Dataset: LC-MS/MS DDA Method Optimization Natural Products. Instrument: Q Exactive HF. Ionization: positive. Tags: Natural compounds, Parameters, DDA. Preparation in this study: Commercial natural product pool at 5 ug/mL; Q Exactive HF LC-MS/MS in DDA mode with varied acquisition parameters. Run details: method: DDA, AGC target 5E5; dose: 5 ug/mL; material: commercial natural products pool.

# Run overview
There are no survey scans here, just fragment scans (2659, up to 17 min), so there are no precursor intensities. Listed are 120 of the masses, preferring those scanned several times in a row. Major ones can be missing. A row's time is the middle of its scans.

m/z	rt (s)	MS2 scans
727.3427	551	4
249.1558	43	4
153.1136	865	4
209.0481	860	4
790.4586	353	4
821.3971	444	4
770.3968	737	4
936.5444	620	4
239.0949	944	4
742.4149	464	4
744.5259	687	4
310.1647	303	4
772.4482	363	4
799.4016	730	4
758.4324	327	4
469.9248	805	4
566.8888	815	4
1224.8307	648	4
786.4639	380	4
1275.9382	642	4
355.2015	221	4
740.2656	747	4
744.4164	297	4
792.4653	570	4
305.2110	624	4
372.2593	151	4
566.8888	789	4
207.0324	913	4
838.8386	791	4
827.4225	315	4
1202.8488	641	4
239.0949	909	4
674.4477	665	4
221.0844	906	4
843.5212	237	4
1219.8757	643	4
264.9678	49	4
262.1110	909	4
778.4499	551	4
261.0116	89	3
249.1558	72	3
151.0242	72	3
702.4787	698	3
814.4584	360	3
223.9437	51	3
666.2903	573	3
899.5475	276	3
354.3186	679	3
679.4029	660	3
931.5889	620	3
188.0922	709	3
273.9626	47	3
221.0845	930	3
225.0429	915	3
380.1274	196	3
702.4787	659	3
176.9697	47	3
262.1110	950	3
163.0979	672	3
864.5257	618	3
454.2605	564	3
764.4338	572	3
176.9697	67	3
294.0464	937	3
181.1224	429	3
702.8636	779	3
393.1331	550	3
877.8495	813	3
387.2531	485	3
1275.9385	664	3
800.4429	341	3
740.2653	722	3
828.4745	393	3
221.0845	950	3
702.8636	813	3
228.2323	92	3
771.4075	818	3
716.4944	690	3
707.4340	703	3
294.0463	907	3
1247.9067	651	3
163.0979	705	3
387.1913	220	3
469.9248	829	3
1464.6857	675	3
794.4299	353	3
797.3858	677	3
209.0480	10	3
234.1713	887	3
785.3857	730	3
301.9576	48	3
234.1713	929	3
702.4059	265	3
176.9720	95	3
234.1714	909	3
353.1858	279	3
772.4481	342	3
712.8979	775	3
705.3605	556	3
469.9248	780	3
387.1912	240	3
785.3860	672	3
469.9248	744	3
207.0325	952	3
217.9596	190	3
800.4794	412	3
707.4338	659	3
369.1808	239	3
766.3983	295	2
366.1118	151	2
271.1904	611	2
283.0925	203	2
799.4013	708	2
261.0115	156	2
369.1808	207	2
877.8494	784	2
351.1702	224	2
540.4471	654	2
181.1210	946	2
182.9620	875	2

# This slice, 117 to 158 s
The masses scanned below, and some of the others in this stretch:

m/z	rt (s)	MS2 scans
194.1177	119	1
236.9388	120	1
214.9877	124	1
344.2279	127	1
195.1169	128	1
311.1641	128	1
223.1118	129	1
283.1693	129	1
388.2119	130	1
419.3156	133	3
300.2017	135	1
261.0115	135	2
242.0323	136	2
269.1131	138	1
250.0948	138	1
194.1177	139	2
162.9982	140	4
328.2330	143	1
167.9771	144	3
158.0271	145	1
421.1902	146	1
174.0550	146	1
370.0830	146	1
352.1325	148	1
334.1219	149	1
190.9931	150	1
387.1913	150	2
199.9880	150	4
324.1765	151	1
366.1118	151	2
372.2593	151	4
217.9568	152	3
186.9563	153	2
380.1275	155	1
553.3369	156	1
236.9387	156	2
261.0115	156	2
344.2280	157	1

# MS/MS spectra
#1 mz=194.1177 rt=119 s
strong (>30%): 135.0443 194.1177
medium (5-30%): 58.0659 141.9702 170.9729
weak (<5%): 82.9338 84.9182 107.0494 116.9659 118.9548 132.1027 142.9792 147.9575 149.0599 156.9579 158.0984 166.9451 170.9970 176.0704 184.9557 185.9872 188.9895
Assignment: Likely formula C11H15NO2 ([M+H]+, ion C11H16NO2+). This scan alone may not settle the call.
Peaks: m/z 194.1177 precursor | m/z 135.0443 C8H7O2+ (loss of C3H9N) | m/z 58.0659 C3H8N+ (loss of C8H8O2)

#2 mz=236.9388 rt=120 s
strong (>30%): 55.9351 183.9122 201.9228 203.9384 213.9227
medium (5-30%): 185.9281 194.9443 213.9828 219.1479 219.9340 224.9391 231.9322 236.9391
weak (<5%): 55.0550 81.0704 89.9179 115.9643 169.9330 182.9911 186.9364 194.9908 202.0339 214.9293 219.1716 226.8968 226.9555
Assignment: Likely inorganic or metal-containing ion.

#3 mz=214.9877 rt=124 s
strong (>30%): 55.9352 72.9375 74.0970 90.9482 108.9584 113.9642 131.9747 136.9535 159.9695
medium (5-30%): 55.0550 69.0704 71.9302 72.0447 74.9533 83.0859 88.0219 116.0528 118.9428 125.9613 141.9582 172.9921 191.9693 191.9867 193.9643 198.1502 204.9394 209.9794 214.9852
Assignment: Likely inorganic or metal-containing ion.

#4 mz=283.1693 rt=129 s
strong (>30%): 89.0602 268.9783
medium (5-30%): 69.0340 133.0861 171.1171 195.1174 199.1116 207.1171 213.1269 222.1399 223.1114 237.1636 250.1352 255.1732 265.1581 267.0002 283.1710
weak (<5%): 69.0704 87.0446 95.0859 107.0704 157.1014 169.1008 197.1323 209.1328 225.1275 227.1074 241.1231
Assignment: Ion formula C19H23O2+; adduct and structure open. Some main peaks are unassigned, so the spectrum may be mixed.

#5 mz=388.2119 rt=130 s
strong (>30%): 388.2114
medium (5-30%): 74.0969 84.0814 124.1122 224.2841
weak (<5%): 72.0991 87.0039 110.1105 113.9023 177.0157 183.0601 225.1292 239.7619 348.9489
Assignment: Ion formula probably C22H30NO5+. This scan alone may not settle the call.

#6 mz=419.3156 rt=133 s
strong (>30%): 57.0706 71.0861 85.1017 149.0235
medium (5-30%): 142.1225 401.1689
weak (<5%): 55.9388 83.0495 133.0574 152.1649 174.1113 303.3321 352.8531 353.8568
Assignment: Likely formula C26H42O4 ([M+H]+, ion C26H43O4+). Likely class: Benzene and substituted derivatives.
Peaks: m/z 149.0235 C8H5O3+ | m/z 85.1017 C6H13+ | m/z 71.0861 C5H11+ | m/z 57.0706 C4H9+

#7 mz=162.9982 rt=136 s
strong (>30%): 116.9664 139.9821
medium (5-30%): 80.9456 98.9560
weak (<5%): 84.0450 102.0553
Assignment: Likely inorganic or metal-containing ion.

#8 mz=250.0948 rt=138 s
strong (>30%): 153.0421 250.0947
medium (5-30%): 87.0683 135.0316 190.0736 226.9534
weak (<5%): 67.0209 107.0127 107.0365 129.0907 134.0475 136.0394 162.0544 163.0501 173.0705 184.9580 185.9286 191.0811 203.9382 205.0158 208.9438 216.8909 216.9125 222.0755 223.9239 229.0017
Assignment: Likely calcium adduct ion: CaC6H18N4O4+.

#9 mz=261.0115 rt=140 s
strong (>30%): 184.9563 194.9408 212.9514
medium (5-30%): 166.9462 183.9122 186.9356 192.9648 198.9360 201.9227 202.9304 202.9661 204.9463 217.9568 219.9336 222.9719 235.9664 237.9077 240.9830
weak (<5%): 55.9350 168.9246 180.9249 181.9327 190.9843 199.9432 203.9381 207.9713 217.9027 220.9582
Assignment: Likely inorganic or metal-containing ion.

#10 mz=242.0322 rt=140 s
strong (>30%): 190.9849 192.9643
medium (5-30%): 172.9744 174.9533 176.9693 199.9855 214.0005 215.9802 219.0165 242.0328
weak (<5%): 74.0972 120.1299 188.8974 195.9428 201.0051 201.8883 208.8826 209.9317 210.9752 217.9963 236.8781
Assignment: Likely inorganic or metal-containing ion.

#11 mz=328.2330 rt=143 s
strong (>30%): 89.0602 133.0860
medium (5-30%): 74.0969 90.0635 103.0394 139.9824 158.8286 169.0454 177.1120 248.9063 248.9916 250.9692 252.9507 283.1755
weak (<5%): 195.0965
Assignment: Likely formula C14H30O7 ([M+NH4]+, ion C14H34NO7+). Likely class: Organooxygen compounds.
Peaks: m/z 283.1755 C12H27O7+ (loss of C2H7N) | m/z 177.1120 C8H17O4+ | m/z 133.0860 C6H13O3+ | m/z 103.0394 C4H7O3+ | m/z 89.0602 C4H9O2+
Chance of each structure for C14H30O7 [M+NH4]+: 0.48 CCOCCOCCOCCOCCOCCOCCO | 0.03 CCC(O)COCCOCCOCCOCCOCCO | 0.49 not listed

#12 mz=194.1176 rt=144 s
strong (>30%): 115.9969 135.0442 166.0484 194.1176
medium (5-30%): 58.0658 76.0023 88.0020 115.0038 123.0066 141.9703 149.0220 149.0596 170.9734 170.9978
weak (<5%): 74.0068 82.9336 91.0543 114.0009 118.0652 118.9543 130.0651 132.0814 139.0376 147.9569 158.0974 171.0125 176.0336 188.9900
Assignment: Ion formula C11H16NO2+; adduct and structure open. This scan alone may not settle the call. Some main peaks are unassigned, so the spectrum may be mixed.

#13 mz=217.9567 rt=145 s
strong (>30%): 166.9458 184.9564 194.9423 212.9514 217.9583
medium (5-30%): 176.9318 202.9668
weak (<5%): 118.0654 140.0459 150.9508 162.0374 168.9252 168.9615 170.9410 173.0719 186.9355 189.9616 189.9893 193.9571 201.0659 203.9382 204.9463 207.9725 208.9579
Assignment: Likely inorganic or metal-containing ion.

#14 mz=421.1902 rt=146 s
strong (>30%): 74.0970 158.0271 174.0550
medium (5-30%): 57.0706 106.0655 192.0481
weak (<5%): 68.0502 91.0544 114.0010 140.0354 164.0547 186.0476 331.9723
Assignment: Ion formula probably C20H29N4O4S+.
Peaks: m/z 192.0481 C10H10NOS+ | m/z 174.0550 C10H8NO2+ | m/z 158.0271 C6H8NO2S+ | m/z 106.0655 C7H8N+ | m/z 74.0970 C4H12N+ | m/z 57.0706 C4H9+

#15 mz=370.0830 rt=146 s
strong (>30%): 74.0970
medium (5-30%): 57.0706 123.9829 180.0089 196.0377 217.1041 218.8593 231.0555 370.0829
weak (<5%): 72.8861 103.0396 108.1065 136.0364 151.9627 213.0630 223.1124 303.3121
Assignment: Likely formula C16H17N3O4S ([M+Na]+, ion C16H17N3NaO4S+). Likely class: Lactams. This scan alone may not settle the call.
Peaks: m/z 370.0829 precursor | m/z 217.1041 C14H17S+ (loss of C2N3NaO4) | m/z 213.0630 C10H10N2NaO2+ (loss of C6H7NO2S) | m/z 196.0377 C10H7NNaO2+ (loss of C6H10N2O2S) | m/z 123.9829 C3H3NNaOS+ | m/z 74.0970 C4H12N+ | m/z 57.0706 C4H9+

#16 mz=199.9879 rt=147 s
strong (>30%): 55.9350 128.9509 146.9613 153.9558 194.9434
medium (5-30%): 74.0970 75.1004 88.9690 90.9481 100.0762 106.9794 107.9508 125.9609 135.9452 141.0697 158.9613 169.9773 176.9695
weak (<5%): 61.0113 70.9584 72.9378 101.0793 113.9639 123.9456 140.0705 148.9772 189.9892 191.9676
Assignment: Likely inorganic or metal-containing ion.

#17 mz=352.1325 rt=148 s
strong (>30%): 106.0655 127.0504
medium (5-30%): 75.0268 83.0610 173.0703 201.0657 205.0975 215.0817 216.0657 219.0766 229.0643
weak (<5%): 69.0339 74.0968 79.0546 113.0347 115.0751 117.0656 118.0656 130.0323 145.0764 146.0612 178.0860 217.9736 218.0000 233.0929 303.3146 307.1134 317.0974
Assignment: Candidate ion formulas, none certain: C16H22N3O4S+ 0.74. Assuming C16H22N3O4S+: fragments: 233.0929 C12H13N2O3+, 229.0643 C9H13N2O3S+, 219.0766 C11H11N2O3+, 216.0657 C12H10NO3+, 215.0817 C12H11N2O2+, 205.0975 C11H13N2O2+, 201.0657 C11H9N2O2+, 173.0703 C10H9N2O+, 127.0504 C5H7N2O2+, 106.0655 C7H8N+, 83.0610 C4H7N2+, 75.0268 C3H7S+. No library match.

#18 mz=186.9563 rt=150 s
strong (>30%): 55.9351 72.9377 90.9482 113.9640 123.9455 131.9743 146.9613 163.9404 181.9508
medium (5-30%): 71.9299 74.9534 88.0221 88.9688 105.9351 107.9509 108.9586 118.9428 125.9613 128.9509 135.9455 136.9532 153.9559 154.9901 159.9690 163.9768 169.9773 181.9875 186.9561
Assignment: Likely inorganic or metal-containing ion.

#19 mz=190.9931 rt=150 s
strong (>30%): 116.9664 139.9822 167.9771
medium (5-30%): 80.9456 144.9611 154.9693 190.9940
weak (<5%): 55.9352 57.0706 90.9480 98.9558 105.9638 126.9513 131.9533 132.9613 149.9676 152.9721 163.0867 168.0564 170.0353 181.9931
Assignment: Likely inorganic or metal-containing ion.

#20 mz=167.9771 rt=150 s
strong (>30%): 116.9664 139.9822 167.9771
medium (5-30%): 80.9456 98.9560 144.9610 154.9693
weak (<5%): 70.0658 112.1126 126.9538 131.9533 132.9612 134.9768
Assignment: Likely inorganic or metal-containing ion.

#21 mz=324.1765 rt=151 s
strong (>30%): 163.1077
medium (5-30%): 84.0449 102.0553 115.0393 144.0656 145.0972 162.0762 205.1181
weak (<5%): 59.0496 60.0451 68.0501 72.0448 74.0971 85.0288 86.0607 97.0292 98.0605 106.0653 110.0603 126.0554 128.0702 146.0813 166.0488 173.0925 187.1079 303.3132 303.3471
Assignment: Likely formula C12H25N3O7 ([M+H]+, ion C12H26N3O7+). Likely class: Organooxygen compounds.
Peaks: m/z 205.1181 C8H17N2O4+ (loss of C4H9NO3) | m/z 163.1077 C6H15N2O3+ (loss of C6H11NO4) | m/z 162.0762 C6H12NO4+ (loss of C6H14N2O3) | m/z 145.0972 C6H13N2O2+ (loss of C6H13NO5) | m/z 144.0656 C6H10NO3+ (loss of C6H16N2O4) | m/z 115.0393 C5H7O3+ | m/z 102.0553 C4H8NO2+ | m/z 84.0449 C4H6NO+
Chance of each structure for C12H25N3O7 [M+H]+: 0.27 4-O-(6-Amino-6-deoxy-glucopyranosyl)-2-deoxy-streptamine, NCC1OC(OC2C(N)CC(N)C(O)C2O)C(O)C(O)C1O | 0.21 Paromamine, NC1CC(N)C(OC2OC(CO)C(O)C(O)C2N)C(O)C1O | 0.10 Tobramycin, fragment AB or degraded, NC1CC(N)C(OC2OC(CO)C(O)C(N)C2O)C(O)C1O | 0.42 not listed

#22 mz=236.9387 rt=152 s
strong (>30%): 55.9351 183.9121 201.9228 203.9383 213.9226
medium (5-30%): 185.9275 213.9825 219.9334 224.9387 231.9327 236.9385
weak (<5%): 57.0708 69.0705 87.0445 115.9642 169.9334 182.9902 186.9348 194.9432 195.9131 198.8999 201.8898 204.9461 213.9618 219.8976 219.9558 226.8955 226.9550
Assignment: Likely inorganic or metal-containing ion.

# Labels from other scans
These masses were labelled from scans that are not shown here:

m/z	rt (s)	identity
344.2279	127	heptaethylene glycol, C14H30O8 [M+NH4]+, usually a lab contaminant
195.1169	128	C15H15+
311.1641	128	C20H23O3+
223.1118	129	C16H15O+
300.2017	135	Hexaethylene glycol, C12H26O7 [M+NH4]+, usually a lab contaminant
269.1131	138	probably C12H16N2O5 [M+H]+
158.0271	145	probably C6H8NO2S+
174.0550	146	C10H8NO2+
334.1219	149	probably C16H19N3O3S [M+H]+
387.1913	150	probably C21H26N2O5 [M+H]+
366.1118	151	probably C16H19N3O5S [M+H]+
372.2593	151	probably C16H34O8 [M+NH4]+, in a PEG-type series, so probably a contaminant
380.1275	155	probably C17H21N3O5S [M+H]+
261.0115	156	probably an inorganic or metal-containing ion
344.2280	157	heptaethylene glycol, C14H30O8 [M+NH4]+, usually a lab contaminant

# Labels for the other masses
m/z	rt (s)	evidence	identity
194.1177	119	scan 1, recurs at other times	probably C11H15NO2 [M+H]+ (perhaps background, or a peak's tail)
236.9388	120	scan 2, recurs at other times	probably an inorganic or metal-containing ion (perhaps background, or a peak's tail)
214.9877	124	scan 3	probably an inorganic or metal-containing ion
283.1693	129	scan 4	probably C19H23O2+ (the spectrum may be mixed)
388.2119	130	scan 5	tentatively C22H30NO5+
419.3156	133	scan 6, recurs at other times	probably C26H42O4 [M+H]+ (perhaps background, or a peak's tail)
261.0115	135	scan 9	probably an inorganic or metal-containing ion
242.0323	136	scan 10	probably an inorganic or metal-containing ion
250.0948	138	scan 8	probably a calcium adduct ion
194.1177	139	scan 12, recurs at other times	probably C11H16NO2+ (the spectrum may be mixed) (perhaps background, or a peak's tail)
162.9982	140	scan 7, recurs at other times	probably an inorganic or metal-containing ion (perhaps background, or a peak's tail)
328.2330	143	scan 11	probably C14H30O7 [M+NH4]+, in a PEG-type series, so probably a contaminant
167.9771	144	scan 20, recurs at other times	probably an inorganic or metal-containing ion (perhaps background, or a peak's tail)
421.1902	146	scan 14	tentatively C20H29N4O4S+
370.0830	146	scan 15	probably C16H17N3O4S [M+Na]+
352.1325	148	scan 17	unlabelled
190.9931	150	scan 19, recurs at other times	probably an inorganic or metal-containing ion (perhaps background, or a peak's tail)
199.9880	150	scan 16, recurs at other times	probably an inorganic or metal-containing ion (perhaps background, or a peak's tail)
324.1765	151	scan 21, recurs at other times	probably C12H25N3O7 [M+H]+ (perhaps background, or a peak's tail)
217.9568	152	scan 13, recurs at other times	probably an inorganic or metal-containing ion (perhaps background, or a peak's tail)
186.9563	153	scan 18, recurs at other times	probably an inorganic or metal-containing ion (perhaps background, or a peak's tail)
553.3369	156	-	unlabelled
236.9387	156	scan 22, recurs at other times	probably an inorganic or metal-containing ion (perhaps background, or a peak's tail)